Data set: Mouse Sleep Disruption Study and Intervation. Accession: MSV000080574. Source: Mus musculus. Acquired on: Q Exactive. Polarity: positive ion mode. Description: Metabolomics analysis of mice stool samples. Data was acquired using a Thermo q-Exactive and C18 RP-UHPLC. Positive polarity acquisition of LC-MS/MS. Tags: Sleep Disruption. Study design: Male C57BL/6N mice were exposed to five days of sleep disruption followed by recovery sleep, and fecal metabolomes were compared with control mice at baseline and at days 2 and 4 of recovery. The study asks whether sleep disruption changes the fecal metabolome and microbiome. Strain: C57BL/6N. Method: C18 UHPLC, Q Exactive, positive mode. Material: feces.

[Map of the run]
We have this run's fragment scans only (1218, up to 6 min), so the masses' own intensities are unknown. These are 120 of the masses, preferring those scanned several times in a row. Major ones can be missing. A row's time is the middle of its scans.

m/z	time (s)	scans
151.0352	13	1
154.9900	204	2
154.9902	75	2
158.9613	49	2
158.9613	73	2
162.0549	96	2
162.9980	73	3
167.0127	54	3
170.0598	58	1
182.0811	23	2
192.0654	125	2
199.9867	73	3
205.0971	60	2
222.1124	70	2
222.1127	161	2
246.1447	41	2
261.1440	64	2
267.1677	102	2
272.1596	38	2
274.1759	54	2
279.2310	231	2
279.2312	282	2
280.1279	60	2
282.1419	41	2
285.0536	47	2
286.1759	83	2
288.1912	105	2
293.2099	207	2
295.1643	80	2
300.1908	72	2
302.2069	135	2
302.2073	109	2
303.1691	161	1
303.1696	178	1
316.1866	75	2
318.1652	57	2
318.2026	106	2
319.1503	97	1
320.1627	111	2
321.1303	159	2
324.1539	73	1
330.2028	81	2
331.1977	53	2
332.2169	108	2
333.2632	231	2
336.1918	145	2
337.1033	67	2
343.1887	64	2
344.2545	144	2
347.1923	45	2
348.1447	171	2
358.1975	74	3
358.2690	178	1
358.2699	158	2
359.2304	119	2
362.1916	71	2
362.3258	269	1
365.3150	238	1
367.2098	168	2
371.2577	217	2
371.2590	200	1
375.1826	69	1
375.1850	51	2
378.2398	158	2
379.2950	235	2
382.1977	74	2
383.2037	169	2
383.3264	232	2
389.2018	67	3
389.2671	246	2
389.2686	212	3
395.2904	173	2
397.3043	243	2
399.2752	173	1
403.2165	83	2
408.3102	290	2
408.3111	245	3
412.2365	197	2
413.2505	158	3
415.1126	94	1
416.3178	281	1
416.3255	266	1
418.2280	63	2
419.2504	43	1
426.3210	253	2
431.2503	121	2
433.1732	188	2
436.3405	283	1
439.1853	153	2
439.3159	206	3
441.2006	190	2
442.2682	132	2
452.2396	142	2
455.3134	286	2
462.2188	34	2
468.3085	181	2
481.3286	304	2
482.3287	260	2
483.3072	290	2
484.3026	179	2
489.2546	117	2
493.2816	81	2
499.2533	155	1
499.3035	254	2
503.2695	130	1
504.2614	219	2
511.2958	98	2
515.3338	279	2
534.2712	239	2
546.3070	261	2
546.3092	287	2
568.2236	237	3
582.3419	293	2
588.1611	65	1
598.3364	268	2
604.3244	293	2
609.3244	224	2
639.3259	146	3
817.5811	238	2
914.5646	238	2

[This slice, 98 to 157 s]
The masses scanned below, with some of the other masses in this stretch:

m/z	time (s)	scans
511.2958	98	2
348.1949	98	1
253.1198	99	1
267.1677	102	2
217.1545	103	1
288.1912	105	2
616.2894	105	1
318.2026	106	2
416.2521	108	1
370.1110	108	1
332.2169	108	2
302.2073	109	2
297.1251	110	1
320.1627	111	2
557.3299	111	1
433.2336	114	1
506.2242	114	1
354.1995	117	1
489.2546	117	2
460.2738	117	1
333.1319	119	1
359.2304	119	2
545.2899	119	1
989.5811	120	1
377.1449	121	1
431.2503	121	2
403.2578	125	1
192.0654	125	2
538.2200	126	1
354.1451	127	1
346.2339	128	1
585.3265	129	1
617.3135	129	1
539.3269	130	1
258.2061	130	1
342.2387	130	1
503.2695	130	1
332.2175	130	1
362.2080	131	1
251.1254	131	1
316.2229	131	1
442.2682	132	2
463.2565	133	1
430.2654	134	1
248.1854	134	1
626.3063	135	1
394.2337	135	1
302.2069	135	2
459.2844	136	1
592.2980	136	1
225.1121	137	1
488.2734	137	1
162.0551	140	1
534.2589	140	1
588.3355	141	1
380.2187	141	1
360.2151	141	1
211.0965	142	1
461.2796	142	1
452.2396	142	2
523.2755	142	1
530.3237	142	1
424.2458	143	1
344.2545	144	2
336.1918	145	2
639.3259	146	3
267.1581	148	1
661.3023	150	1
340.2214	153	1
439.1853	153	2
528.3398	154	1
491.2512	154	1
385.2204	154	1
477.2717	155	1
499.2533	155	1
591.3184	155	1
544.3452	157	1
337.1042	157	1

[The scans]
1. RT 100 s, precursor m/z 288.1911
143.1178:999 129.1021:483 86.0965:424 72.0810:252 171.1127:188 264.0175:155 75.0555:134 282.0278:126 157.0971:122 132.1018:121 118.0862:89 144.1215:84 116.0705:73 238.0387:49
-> Likely formula C13H25N3O4 ([M+H]+, ion C13H26N3O4+). (p = 0.97).
Peaks:
  72.0810 C4H10N+
  75.0555 C2H7N2O+
  86.0965 C5H12N+
  116.0705 C5H10NO2+
  118.0862 C5H12NO2+
  129.1021 C6H13N2O+
  132.1018 C6H14NO2+
  143.1178 C7H15N2O+
  157.0971 C7H13N2O2+
  171.1127 C8H15N2O2+
Candidates for C13H25N3O4 [M+H]+, with the chance of each:
  Gly-Ile-Val, CCC(C)C(NC(=O)CN)C(=O)NC(C(=O)O)C(C)C 23%
  Gly-Leu-Val, CC(C)CC(NC(=O)CN)C(=O)NC(C(=O)O)C(C)C 7%
  something else 70%

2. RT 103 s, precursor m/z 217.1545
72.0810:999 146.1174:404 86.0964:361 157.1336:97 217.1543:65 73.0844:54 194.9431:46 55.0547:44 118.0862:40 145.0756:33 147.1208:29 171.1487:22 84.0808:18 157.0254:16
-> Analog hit: ValylIsoleucine | CCC(C)C(NC(=O)C(N)C(C)C)C(=O)O | [M+H]+ | delta -14.0157 | -CH2. (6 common, 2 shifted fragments) So [M+H]+ of C10H20N2O3. Most simply one CH2 fewer (demethylated form or lower homolog), position undetermined. Treat the relationship as a lead only.
Peaks:
  55.0547 C4H7+
  72.0810 C4H10N+
  84.0808 C5H10N+
  86.0964 C5H12N+
  118.0862 C5H12NO2+
  171.1487 C9H19N2O+
  217.1543 precursor

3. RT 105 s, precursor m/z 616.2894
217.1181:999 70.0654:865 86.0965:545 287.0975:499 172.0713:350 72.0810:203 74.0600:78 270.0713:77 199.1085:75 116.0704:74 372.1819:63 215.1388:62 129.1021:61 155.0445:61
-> Likely formula C25H41N7O11 ([M+H]+, ion C25H42N7O11+). (p = 0.94). Class: Peptidomimetics.
Peaks:
  70.0654 C4H8N+
  72.0810 C4H10N+
  74.0600 C3H8NO+
  86.0965 C5H12N+
  116.0704 C5H10NO2+
  129.1021 C6H13N2O+
  155.0445 C6H7N2O3+
  172.0713 C6H10N3O3+
  199.1085 C9H15N2O3+
  215.1388 C10H19N2O3+
  270.0713 C10H12N3O6+

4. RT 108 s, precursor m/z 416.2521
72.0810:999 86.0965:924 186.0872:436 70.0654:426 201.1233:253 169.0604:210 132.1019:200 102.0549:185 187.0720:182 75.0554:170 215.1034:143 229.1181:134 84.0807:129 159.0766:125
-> Likely formula C18H33N5O6 ([M+H]+, ion C18H34N5O6+). (p = 0.96).
Peaks:
  70.0654 C4H8N+
  72.0810 C4H10N+
  75.0554 C2H7N2O+
  84.0807 C5H10N+
  86.0965 C5H12N+
  102.0549 C4H8NO2+
  132.1019 C6H14NO2+
  159.0766 C6H11N2O3+
  169.0604 C7H9N2O3+
  186.0872 C7H12N3O3+
  187.0720 C7H11N2O4+
  201.1233 C9H17N2O3+
  215.1034 C9H15N2O4+
  229.1181 C10H17N2O4+

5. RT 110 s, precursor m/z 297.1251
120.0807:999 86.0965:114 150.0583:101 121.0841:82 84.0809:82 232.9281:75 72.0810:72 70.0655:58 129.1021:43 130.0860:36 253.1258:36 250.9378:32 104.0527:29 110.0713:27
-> Level 3: C14H20N2O3S | [M+H]+ | H-Phe-Met-OH or isomer | CSCCC(NC(=O)C(N)Cc1ccccc1)C(=O)O. Compound class: Organic acids and derivatives / Carboxylic acids and derivatives.
Peaks:
  70.0655 C4H8N+
  72.0810 C4H10N+
  84.0809 C5H10N+
  86.0965 C5H12N+
  104.0527 C4H10NS+
  120.0807 C8H10N+
  130.0860 C6H12NO2+
  150.0583 C5H12NO2S+

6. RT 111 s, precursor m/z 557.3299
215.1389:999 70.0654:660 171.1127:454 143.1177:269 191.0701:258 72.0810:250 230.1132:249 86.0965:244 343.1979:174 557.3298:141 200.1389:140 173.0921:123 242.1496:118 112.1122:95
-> Likely formula C25H44N6O8 ([M+H]+, ion C25H45N6O8+). (p = 0.97).
Peaks:
  70.0654 C4H8N+
  72.0810 C4H10N+
  86.0965 C5H12N+
  112.1122 C7H14N+
  143.1177 C7H15N2O+
  171.1127 C8H15N2O2+
  173.0921 C7H13N2O3+
  191.0701 C11H11O3+
  200.1389 C9H18N3O2+
  215.1389 C10H19N2O3+
  230.1132 C9H16N3O4+
  242.1496 C11H20N3O3+
  343.1979 C15H27N4O5+
  557.3298 precursor

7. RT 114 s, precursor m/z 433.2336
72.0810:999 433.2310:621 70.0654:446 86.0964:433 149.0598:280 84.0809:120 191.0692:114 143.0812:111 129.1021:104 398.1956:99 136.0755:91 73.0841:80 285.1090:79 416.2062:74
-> Ion formula C23H33N2O6+; adduct and structure open. (p = 0.99).
Peaks:
  70.0654 C4H8N+
  72.0810 C4H10N+
  84.0809 C5H10N+
  86.0964 C5H12N+
  129.1021 C6H13N2O+
  136.0755 C8H10NO+
  143.0812 C6H11N2O2+
  149.0598 C9H9O2+
  191.0692 C11H11O3+
  285.1090 C12H17N2O6+
  398.1956 C23H28NO5+
  416.2062 C23H30NO6+
  433.2310 precursor

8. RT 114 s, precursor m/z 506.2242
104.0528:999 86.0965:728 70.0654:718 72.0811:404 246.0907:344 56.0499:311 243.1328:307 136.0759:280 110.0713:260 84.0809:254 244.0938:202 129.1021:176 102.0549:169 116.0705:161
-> Likely formula C20H35N5O8S ([M+H]+, ion C20H36N5O8S+). (p = 0.96). Class: Polypeptides.
Peaks:
  56.0499 C3H6N+
  70.0654 C4H8N+
  72.0811 C4H10N+
  84.0809 C5H10N+
  86.0965 C5H12N+
  102.0549 C4H8NO2+
  104.0528 C4H10NS+
  110.0713 C5H8N3+
  116.0705 C5H10NO2+
  129.1021 C6H13N2O+
  136.0759 C8H10NO+
  243.1328 C11H19N2O4+
Candidates for C20H35N5O8S [M+H]+, with the chance of each:
  CCC(C)C(NC(=O)C(CCC(=O)O)NC(=O)C(CC(N)=O)NC(=O)C(N)CCSC)C(=O)O (in silico) 9%
  CSCCC(N)C(=O)NC(CC(N)=O)C(=O)NC(CCC(=O)O)C(=O)NC(CC(C)C)C(=O)O (in silico) 6%
  something else 85%

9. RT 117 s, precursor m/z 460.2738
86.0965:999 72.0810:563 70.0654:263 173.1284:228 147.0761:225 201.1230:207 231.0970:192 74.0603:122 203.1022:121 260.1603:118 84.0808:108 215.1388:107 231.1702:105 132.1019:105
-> Likely formula C20H37N5O7 ([M+H]+, ion C20H38N5O7+). (p = 0.97).
Peaks:
  70.0654 C4H8N+
  72.0810 C4H10N+
  74.0603 C3H8NO+
  84.0808 C5H10N+
  86.0965 C5H12N+
  132.1019 C6H14NO2+
  147.0761 C5H11N2O3+
  173.1284 C8H17N2O2+
  201.1230 C9H17N2O3+
  203.1022 C8H15N2O4+
  215.1388 C10H19N2O3+
  231.0970 C9H15N2O5+
  231.1702 C11H23N2O3+
  260.1603 C11H22N3O4+

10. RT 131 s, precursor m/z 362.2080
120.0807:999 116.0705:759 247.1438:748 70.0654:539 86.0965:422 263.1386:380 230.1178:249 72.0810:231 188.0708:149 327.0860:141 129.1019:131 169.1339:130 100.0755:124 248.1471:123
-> Likely formula C19H27N3O4 ([M+H]+, ion C19H28N3O4+). (p = 0.96). Class: Carboxylic acids and derivatives.
Peaks:
  70.0654 C4H8N+
  72.0810 C4H10N+
  86.0965 C5H12N+
  100.0755 C5H10NO+
  116.0705 C5H10NO2+
  120.0807 C8H10N+
  129.1019 C6H13N2O+
  169.1339 C9H17N2O+
  188.0708 C11H10NO2+
  230.1178 C14H16NO2+
  247.1438 C14H19N2O2+
  263.1386 C14H19N2O3+
Candidates for C19H27N3O4 [M+H]+, with the chance of each:
  NCCCCC(=O)NC(Cc1ccccc1)C(=O)N1CCCC1C(=O)O (in silico) 17%
  Val-Phe-Pro, CC(C)C(N)C(=O)NC(Cc1ccccc1)C(=O)N1CCCC1C(=O)O 4%
  something else 79%

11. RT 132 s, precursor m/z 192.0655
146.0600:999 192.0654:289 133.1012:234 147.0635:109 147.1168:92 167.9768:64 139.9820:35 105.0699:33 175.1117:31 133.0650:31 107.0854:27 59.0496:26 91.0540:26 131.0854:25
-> Likely formula C10H9NO3 ([M+H]+, ion C10H10NO3+). (p = 0.99).
Peaks:
  146.0600 C9H8NO+
  192.0654 precursor
Candidates for C10H9NO3 [M+H]+, with the chance of each:
  5-hydroxyindole-3-acetic acid, O=C(O)Cc1c[nH]c2ccc(O)cc12 43%
  (2-oxo-2,3-dihydro-1H-indol-3-yl)acetic acid, O=C(O)CC1C(O)=Nc2ccccc21 12%
  something else 45%

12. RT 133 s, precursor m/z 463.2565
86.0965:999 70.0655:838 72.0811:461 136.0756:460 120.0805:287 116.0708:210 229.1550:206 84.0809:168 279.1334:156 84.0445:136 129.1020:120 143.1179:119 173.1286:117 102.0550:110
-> Best ion formula, uncertain: C23H35N4O6+. (p = 0.57).
Peaks:
  70.0655 C4H8N+
  72.0811 C4H10N+
  84.0445 C4H6NO+
  84.0809 C5H10N+
  86.0965 C5H12N+
  102.0550 C4H8NO2+
  116.0708 C5H10NO2+
  120.0805 C8H10N+
  129.1020 C6H13N2O+
  136.0756 C8H10NO+
  143.1179 C7H15N2O+
  173.1286 C8H17N2O2+
  229.1550 C11H21N2O3+
  279.1334 C14H19N2O4+

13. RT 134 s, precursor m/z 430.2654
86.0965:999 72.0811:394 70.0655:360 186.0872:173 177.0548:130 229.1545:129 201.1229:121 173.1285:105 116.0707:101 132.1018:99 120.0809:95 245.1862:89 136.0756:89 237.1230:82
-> Likely formula C19H35N5O6 ([M+H]+, ion C19H36N5O6+). (p = 0.91).
Peaks:
  70.0655 C4H8N+
  72.0811 C4H10N+
  86.0965 C5H12N+
  116.0707 C5H10NO2+
  120.0809 C8H10N+
  132.1018 C6H14NO2+
  136.0756 C8H10NO+
  173.1285 C8H17N2O2+
  177.0548 C10H9O3+
  186.0872 C7H12N3O3+
  201.1229 C9H17N2O3+
  229.1545 C11H21N2O3+
  237.1230 C12H17N2O3+
  245.1862 C12H25N2O3+

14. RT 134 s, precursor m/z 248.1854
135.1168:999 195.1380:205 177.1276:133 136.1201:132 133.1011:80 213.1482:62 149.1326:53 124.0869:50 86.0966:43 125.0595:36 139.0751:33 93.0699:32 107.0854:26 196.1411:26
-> Likely formula C12H22O4 ([M+NH4]+, ion C12H26NO4+). (p = 0.99).
Peaks:
  133.1011 C10H13+
  135.1168 C10H15+
  149.1326 C11H17+
  177.1276 C12H17O+
  195.1380 C12H19O2+
  213.1482 C12H21O3+

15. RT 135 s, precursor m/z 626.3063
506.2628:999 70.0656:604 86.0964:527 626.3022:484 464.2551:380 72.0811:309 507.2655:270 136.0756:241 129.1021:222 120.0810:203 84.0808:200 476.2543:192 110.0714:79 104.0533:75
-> Mass differences fit C6H10O5 to 464.2551. Low-mass fragments fit 120.0810 C8H10N+, 86.0964 C5H12N+, 84.0808 C5H10N+, 72.0811 C4H10N+, 70.0656 C4H8N+. Possible markers: 120.0810 (phenylalanine immonium), 86.0964 (leucine or isoleucine immonium), 84.0808 (lysine or pipecolate immonium).

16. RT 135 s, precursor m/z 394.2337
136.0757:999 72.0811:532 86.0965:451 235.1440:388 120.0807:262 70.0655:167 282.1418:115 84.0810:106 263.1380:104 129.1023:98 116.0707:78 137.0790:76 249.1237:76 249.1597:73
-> Likely formula C20H31N3O5 ([M+H]+, ion C20H32N3O5+). (p = 0.99).
Peaks:
  70.0655 C4H8N+
  72.0811 C4H10N+
  84.0810 C5H10N+
  86.0965 C5H12N+
  116.0707 C5H10NO2+
  120.0807 C8H10N+
  129.1023 C6H13N2O+
  136.0757 C8H10NO+
  235.1440 C13H19N2O2+
  249.1237 C13H17N2O3+
  249.1597 C14H21N2O2+
  263.1380 C14H19N2O3+
Candidates for C20H31N3O5 [M+H]+, with the chance of each:
  Tyr-Val-Leu, CC(C)CC(NC(=O)C(NC(=O)C(N)Cc1ccc(O)cc1)C(C)C)C(=O)O 7%
  Val-Tyr-Ile, CCC(C)C(NC(=O)C(Cc1ccc(O)cc1)NC(=O)C(N)C(C)C)C(=O)O 3%
  something else 90%

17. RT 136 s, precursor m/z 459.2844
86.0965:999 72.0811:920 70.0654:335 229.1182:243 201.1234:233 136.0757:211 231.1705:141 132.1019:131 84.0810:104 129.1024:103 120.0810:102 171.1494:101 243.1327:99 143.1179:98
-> Likely formula C21H38N4O7 ([M+H]+, ion C21H39N4O7+). (p = 0.95). Class: Polypeptides.
Peaks:
  70.0654 C4H8N+
  72.0811 C4H10N+
  84.0810 C5H10N+
  86.0965 C5H12N+
  120.0810 C8H10N+
  129.1024 C6H13N2O+
  132.1019 C6H14NO2+
  136.0757 C8H10NO+
  143.1179 C7H15N2O+
  171.1494 C9H19N2O+
  201.1234 C9H17N2O3+
  229.1182 C10H17N2O4+
  231.1705 C11H23N2O3+
  243.1327 C11H19N2O4+
Candidates for C21H38N4O7 [M+H]+, with the chance of each:
  CC(C)CC(NC(=O)C(NC(=O)C(N)CCC(=O)O)C(C)C)C(=O)NC(C(=O)O)C(C)C (in silico) 16%
  something else 84%

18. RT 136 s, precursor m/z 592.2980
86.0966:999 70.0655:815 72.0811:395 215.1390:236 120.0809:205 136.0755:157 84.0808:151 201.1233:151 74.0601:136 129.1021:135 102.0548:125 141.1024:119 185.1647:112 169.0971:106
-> Best ion formula, uncertain: C26H43N5NaO9+. This ion alone may not settle the call. (p = 0.76).
Peaks:
  70.0655 C4H8N+
  72.0811 C4H10N+
  74.0601 C3H8NO+
  84.0808 C5H10N+
  86.0966 C5H12N+
  102.0548 C4H8NO2+
  120.0809 C8H10N+
  129.1021 C6H13N2O+
  136.0755 C8H10NO+
  141.1024 C7H13N2O+
  169.0971 C8H13N2O2+
  185.1647 C10H21N2O+
  201.1233 C9H17N2O3+
  215.1390 C10H19N2O3+

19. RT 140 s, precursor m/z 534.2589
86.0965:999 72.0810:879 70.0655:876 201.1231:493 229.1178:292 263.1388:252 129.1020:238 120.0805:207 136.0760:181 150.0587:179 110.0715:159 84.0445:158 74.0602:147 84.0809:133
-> Likely formula C22H39N5O8S ([M+H]+, ion C22H40N5O8S+). (p = 0.97). Class: Polypeptides.
Peaks:
  70.0655 C4H8N+
  72.0810 C4H10N+
  74.0602 C3H8NO+
  84.0445 C4H6NO+
  84.0809 C5H10N+
  86.0965 C5H12N+
  110.0715 C5H8N3+
  120.0805 C8H10N+
  129.1020 C6H13N2O+
  136.0760 C8H10NO+
  150.0587 C5H12NO2S+
  201.1231 C9H17N2O3+
  229.1178 C10H17N2O4+
  263.1388 C14H19N2O3+

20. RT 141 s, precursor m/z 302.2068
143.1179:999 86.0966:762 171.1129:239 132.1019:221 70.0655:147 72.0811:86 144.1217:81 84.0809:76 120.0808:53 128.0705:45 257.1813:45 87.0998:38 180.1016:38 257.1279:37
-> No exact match. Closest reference: Gly-Ile, CCC(C)C(NC(=O)CN)C(=O)O ([M+H]+ 189.1234), shifted by +113.0841 (+C6H11NO). 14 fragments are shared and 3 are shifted. So [M+H]+ of C14H27N3O4. Most simply a leucine or isoleucine residue added, position undetermined. Treat the relationship as a lead only.
Peaks:
  70.0655 C4H8N+
  72.0811 C4H10N+
  84.0809 C5H10N+
  86.0966 C5H12N+
  120.0808 C8H10N+
  128.0705 C6H10NO2+
  132.1019 C6H14NO2+
  143.1179 C7H15N2O+
  171.1129 C8H15N2O2+

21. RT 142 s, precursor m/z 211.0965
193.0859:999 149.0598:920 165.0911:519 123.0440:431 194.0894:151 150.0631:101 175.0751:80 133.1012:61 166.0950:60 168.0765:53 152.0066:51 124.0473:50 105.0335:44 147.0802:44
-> Likely formula C11H14O4 ([M+H]+, ion C11H15O4+). (p = 0.98).
Peaks:
  105.0335 C7H5O+
  123.0440 C7H7O2+
  133.1012 C10H13+
  147.0802 C10H11O+
  149.0598 C9H9O2+
  165.0911 C10H13O2+
  175.0751 C11H11O2+
  193.0859 C11H13O3+
Candidates for C11H14O4 [M+H]+, with the chance of each:
  O=C(O)CCCCc1cc(O)cc(O)c1 42%
  5-34DiHydroxyPhenylValeric acid, O=C(O)CCCCc1ccc(O)c(O)c1 8%
  something else 50%

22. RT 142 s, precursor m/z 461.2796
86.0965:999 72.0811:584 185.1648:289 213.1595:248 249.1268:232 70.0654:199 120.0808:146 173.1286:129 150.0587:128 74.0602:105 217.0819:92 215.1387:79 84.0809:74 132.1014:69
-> Ion formula C21H41N4O5S+; adduct and structure open. (p = 0.92).
Peaks:
  70.0654 C4H8N+
  72.0811 C4H10N+
  74.0602 C3H8NO+
  84.0809 C5H10N+
  86.0965 C5H12N+
  120.0808 C8H10N+
  132.1014 C6H14NO2+
  150.0587 C5H12NO2S+
  173.1286 C8H17N2O2+
  185.1648 C10H21N2O+
  213.1595 C11H21N2O2+
  215.1387 C10H19N2O3+
  217.0819 C8H13N2O5+

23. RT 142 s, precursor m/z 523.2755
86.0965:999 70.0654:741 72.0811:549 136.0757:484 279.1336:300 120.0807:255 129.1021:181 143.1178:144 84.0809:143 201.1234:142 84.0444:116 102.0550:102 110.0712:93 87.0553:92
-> Ion formula C25H39N4O8+; adduct and structure open. This ion alone may not settle the call. (p = 0.91).
Peaks:
  70.0654 C4H8N+
  72.0811 C4H10N+
  84.0444 C4H6NO+
  84.0809 C5H10N+
  86.0965 C5H12N+
  87.0553 C3H7N2O+
  102.0550 C4H8NO2+
  110.0712 C5H8N3+
  120.0807 C8H10N+
  129.1021 C6H13N2O+
  136.0757 C8H10NO+
  143.1178 C7H15N2O+
  201.1234 C9H17N2O3+
  279.1336 C14H19N2O4+

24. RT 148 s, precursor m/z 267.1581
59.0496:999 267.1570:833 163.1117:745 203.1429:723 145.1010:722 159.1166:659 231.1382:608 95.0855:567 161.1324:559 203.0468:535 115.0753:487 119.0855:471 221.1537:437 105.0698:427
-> Mass differences fit 2 H2O to 231.1382, CH2O2 to 221.1537, CH2O2 + H2O to 203.1429. Low-mass fragments fit 161.1324 C12H17+, 159.1166 C12H15+, 145.1010 C11H13+, 119.0855 C9H11+, 105.0698 C8H9+, 95.0855 C7H11+, 59.0496 C3H7O+.

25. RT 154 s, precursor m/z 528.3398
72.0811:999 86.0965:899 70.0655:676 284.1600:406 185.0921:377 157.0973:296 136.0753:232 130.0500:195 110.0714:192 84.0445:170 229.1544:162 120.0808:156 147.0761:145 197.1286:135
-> Likely formula C25H45N5O7 ([M+H]+, ion C25H46N5O7+). (p = 0.77).
Peaks:
  70.0655 C4H8N+
  72.0811 C4H10N+
  84.0445 C4H6NO+
  86.0965 C5H12N+
  110.0714 C5H8N3+
  120.0808 C8H10N+
  130.0500 C5H8NO3+
  136.0753 C8H10NO+
  147.0761 C5H11N2O3+
  157.0973 C7H13N2O2+
  185.0921 C8H13N2O3+
  197.1286 C10H17N2O2+
  229.1544 C11H21N2O3+
  284.1600 C13H22N3O4+

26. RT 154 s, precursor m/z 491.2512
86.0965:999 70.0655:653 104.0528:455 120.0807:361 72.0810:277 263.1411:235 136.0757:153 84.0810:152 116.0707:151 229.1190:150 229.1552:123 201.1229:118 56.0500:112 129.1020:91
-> Likely formula C24H34N4O7 ([M+H]+, ion C24H35N4O7+). (p = 0.85).
Peaks:
  56.0500 C3H6N+
  70.0655 C4H8N+
  72.0810 C4H10N+
  84.0810 C5H10N+
  86.0965 C5H12N+
  116.0707 C5H10NO2+
  120.0807 C8H10N+
  129.1020 C6H13N2O+
  136.0757 C8H10NO+
  201.1229 C9H17N2O3+
  229.1190 C10H17N2O4+
  229.1552 C11H21N2O3+
  263.1411 C17H17N3+•
Candidates for C24H34N4O7 [M+H]+, with the chance of each:
  CCC(C)C(NC(=O)C(N)CC(=O)O)C(=O)N1CCCC1C(=O)NC(Cc1ccccc1)C(=O)O 7%
  CC(C)CC(N)C(=O)NC(CC(=O)O)C(=O)N1CCCC1C(=O)NC(Cc1ccccc1)C(=O)O (in silico) 3%
  something else 90%

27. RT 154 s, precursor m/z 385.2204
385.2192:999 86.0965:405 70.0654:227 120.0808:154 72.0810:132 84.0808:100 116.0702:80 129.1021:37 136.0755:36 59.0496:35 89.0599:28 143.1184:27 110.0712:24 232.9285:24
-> Low-mass fragments fit 143.1184 C7H15N2O+, 120.0808 C8H10N+, 116.0702 C5H10NO2+, 89.0599 C4H9O2+, 86.0965 C5H12N+, 84.0808 C5H10N+, 72.0810 C4H10N+, 70.0654 C4H8N+, 59.0496 C3H7O+. Possible markers: 120.0808 (phenylalanine immonium), 86.0965 (leucine or isoleucine immonium), 84.0808 (lysine or pipecolate immonium).

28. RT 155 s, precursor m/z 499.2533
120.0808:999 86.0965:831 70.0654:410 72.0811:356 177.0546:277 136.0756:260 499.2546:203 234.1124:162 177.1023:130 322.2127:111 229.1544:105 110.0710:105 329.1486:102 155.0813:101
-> Likely formula C24H36N4O6 ([M+Na]+, ion C24H36N4NaO6+). This scan alone may not settle the call. (p = 0.86).
Peaks:
  70.0654 C4H8N+
  72.0811 C4H10N+
  86.0965 C5H12N+
  110.0710 C5H8N3+
  120.0808 C8H10N+
  136.0756 C8H10NO+
  155.0813 C7H11N2O2+
  177.0546 C10H9O3+
  177.1023 C10H13N2O+
  229.1544 C11H21N2O3+
  234.1124 C13H16NO3+
  499.2546 precursor
Candidates for C24H36N4O6 [M+Na]+, with the chance of each:
  CCC(C)C(N)C(=O)NC(C(=O)NC(Cc1ccccc1)C(=O)N1CCCC1C(=O)O)C(C)O (in silico) 8%
  CCC(C)C(NC(=O)C(N)C(C)O)C(=O)NC(Cc1ccccc1)C(=O)N1CCCC1C(=O)O (in silico) 3%
  something else 89%

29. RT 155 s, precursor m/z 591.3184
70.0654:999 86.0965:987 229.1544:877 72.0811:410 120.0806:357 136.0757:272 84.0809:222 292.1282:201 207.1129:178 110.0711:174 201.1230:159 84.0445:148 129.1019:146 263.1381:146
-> Best ion formula, uncertain: C26H47N4O11+. This scan alone may not settle the call. (p = 0.52).
Peaks:
  70.0654 C4H8N+
  72.0811 C4H10N+
  84.0445 C4H6NO+
  84.0809 C5H10N+
  86.0965 C5H12N+
  110.0711 C5H8N3+
  120.0806 C8H10N+
  129.1019 C6H13N2O+
  136.0757 C8H10NO+
  201.1230 C9H17N2O3+
  207.1129 C11H15N2O2+
  229.1544 C11H21N2O3+
  263.1381 C14H19N2O3+
  292.1282 C14H18N3O4+

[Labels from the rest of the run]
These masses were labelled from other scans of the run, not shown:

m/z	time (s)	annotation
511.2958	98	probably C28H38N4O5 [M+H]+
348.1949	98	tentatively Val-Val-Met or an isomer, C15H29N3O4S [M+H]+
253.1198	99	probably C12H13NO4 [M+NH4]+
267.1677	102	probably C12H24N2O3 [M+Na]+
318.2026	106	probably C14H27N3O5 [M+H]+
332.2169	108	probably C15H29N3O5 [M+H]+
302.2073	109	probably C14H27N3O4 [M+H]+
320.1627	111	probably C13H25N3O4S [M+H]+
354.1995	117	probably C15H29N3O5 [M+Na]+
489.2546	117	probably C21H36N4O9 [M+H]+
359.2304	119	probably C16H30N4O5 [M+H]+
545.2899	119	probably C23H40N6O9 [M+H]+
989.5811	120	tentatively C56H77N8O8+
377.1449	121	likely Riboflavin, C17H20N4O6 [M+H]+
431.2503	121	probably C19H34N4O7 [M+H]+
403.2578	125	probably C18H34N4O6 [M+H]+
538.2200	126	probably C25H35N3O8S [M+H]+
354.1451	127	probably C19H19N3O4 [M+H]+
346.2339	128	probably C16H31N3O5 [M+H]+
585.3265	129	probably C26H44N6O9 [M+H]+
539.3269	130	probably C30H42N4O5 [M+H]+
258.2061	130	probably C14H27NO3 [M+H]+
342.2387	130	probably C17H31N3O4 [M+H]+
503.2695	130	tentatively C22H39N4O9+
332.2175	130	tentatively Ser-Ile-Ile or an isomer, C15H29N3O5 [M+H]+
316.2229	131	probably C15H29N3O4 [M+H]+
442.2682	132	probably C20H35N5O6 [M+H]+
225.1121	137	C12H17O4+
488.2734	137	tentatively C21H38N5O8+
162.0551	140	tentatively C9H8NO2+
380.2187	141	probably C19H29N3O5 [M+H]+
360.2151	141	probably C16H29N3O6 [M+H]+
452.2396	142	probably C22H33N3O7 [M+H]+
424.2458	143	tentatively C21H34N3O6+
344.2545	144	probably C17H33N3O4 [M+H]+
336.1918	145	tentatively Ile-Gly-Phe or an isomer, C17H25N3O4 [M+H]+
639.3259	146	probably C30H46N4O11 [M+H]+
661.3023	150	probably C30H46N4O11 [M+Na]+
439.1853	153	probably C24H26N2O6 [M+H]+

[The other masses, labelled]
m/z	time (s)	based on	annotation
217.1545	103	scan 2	probably C10H20N2O3 [M+H]+
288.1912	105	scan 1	probably C13H25N3O4 [M+H]+
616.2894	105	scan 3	probably C25H41N7O11 [M+H]+
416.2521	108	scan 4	probably C18H33N5O6 [M+H]+
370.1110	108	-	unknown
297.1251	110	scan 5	tentatively H-Phe-Met-OH or an isomer, C14H20N2O3S [M+H]+
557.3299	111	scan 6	probably C25H44N6O8 [M+H]+
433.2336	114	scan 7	C23H33N2O6+
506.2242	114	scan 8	probably C20H35N5O8S [M+H]+
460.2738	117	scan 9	probably C20H37N5O7 [M+H]+
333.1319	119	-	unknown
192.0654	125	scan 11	probably C10H9NO3 [M+H]+
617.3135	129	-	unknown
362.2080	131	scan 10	probably C19H27N3O4 [M+H]+
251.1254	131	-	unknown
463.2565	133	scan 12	tentatively C23H35N4O6+
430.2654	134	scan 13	probably C19H35N5O6 [M+H]+
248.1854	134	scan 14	probably C12H22O4 [M+NH4]+
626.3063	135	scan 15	unknown
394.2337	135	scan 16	probably C20H31N3O5 [M+H]+
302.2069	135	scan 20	probably C14H27N3O4 [M+H]+
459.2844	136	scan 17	probably C21H38N4O7 [M+H]+
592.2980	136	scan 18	tentatively C26H43N5NaO9+
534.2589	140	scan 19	probably C22H39N5O8S [M+H]+
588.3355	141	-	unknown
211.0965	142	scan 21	probably C11H14O4 [M+H]+
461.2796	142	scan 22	C21H41N4O5S+
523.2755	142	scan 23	probably C25H39N4O8+
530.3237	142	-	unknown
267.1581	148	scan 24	unknown
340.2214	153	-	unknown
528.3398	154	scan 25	probably C25H45N5O7 [M+H]+
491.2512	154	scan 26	probably C24H34N4O7 [M+H]+
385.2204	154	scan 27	unknown
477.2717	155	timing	probably [M+H]+ of the molecule that gives 499.2533 (C24H36N4O6)
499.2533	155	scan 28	probably C24H36N4O6 [M+Na]+
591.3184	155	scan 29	tentatively C26H47N4O11+
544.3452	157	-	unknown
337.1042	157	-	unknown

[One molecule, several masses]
- At 155 s, 2 masses probably come from one molecule, C24H36N4O6: 499.2533 [M+Na]+ and 477.2717 [M+H]+.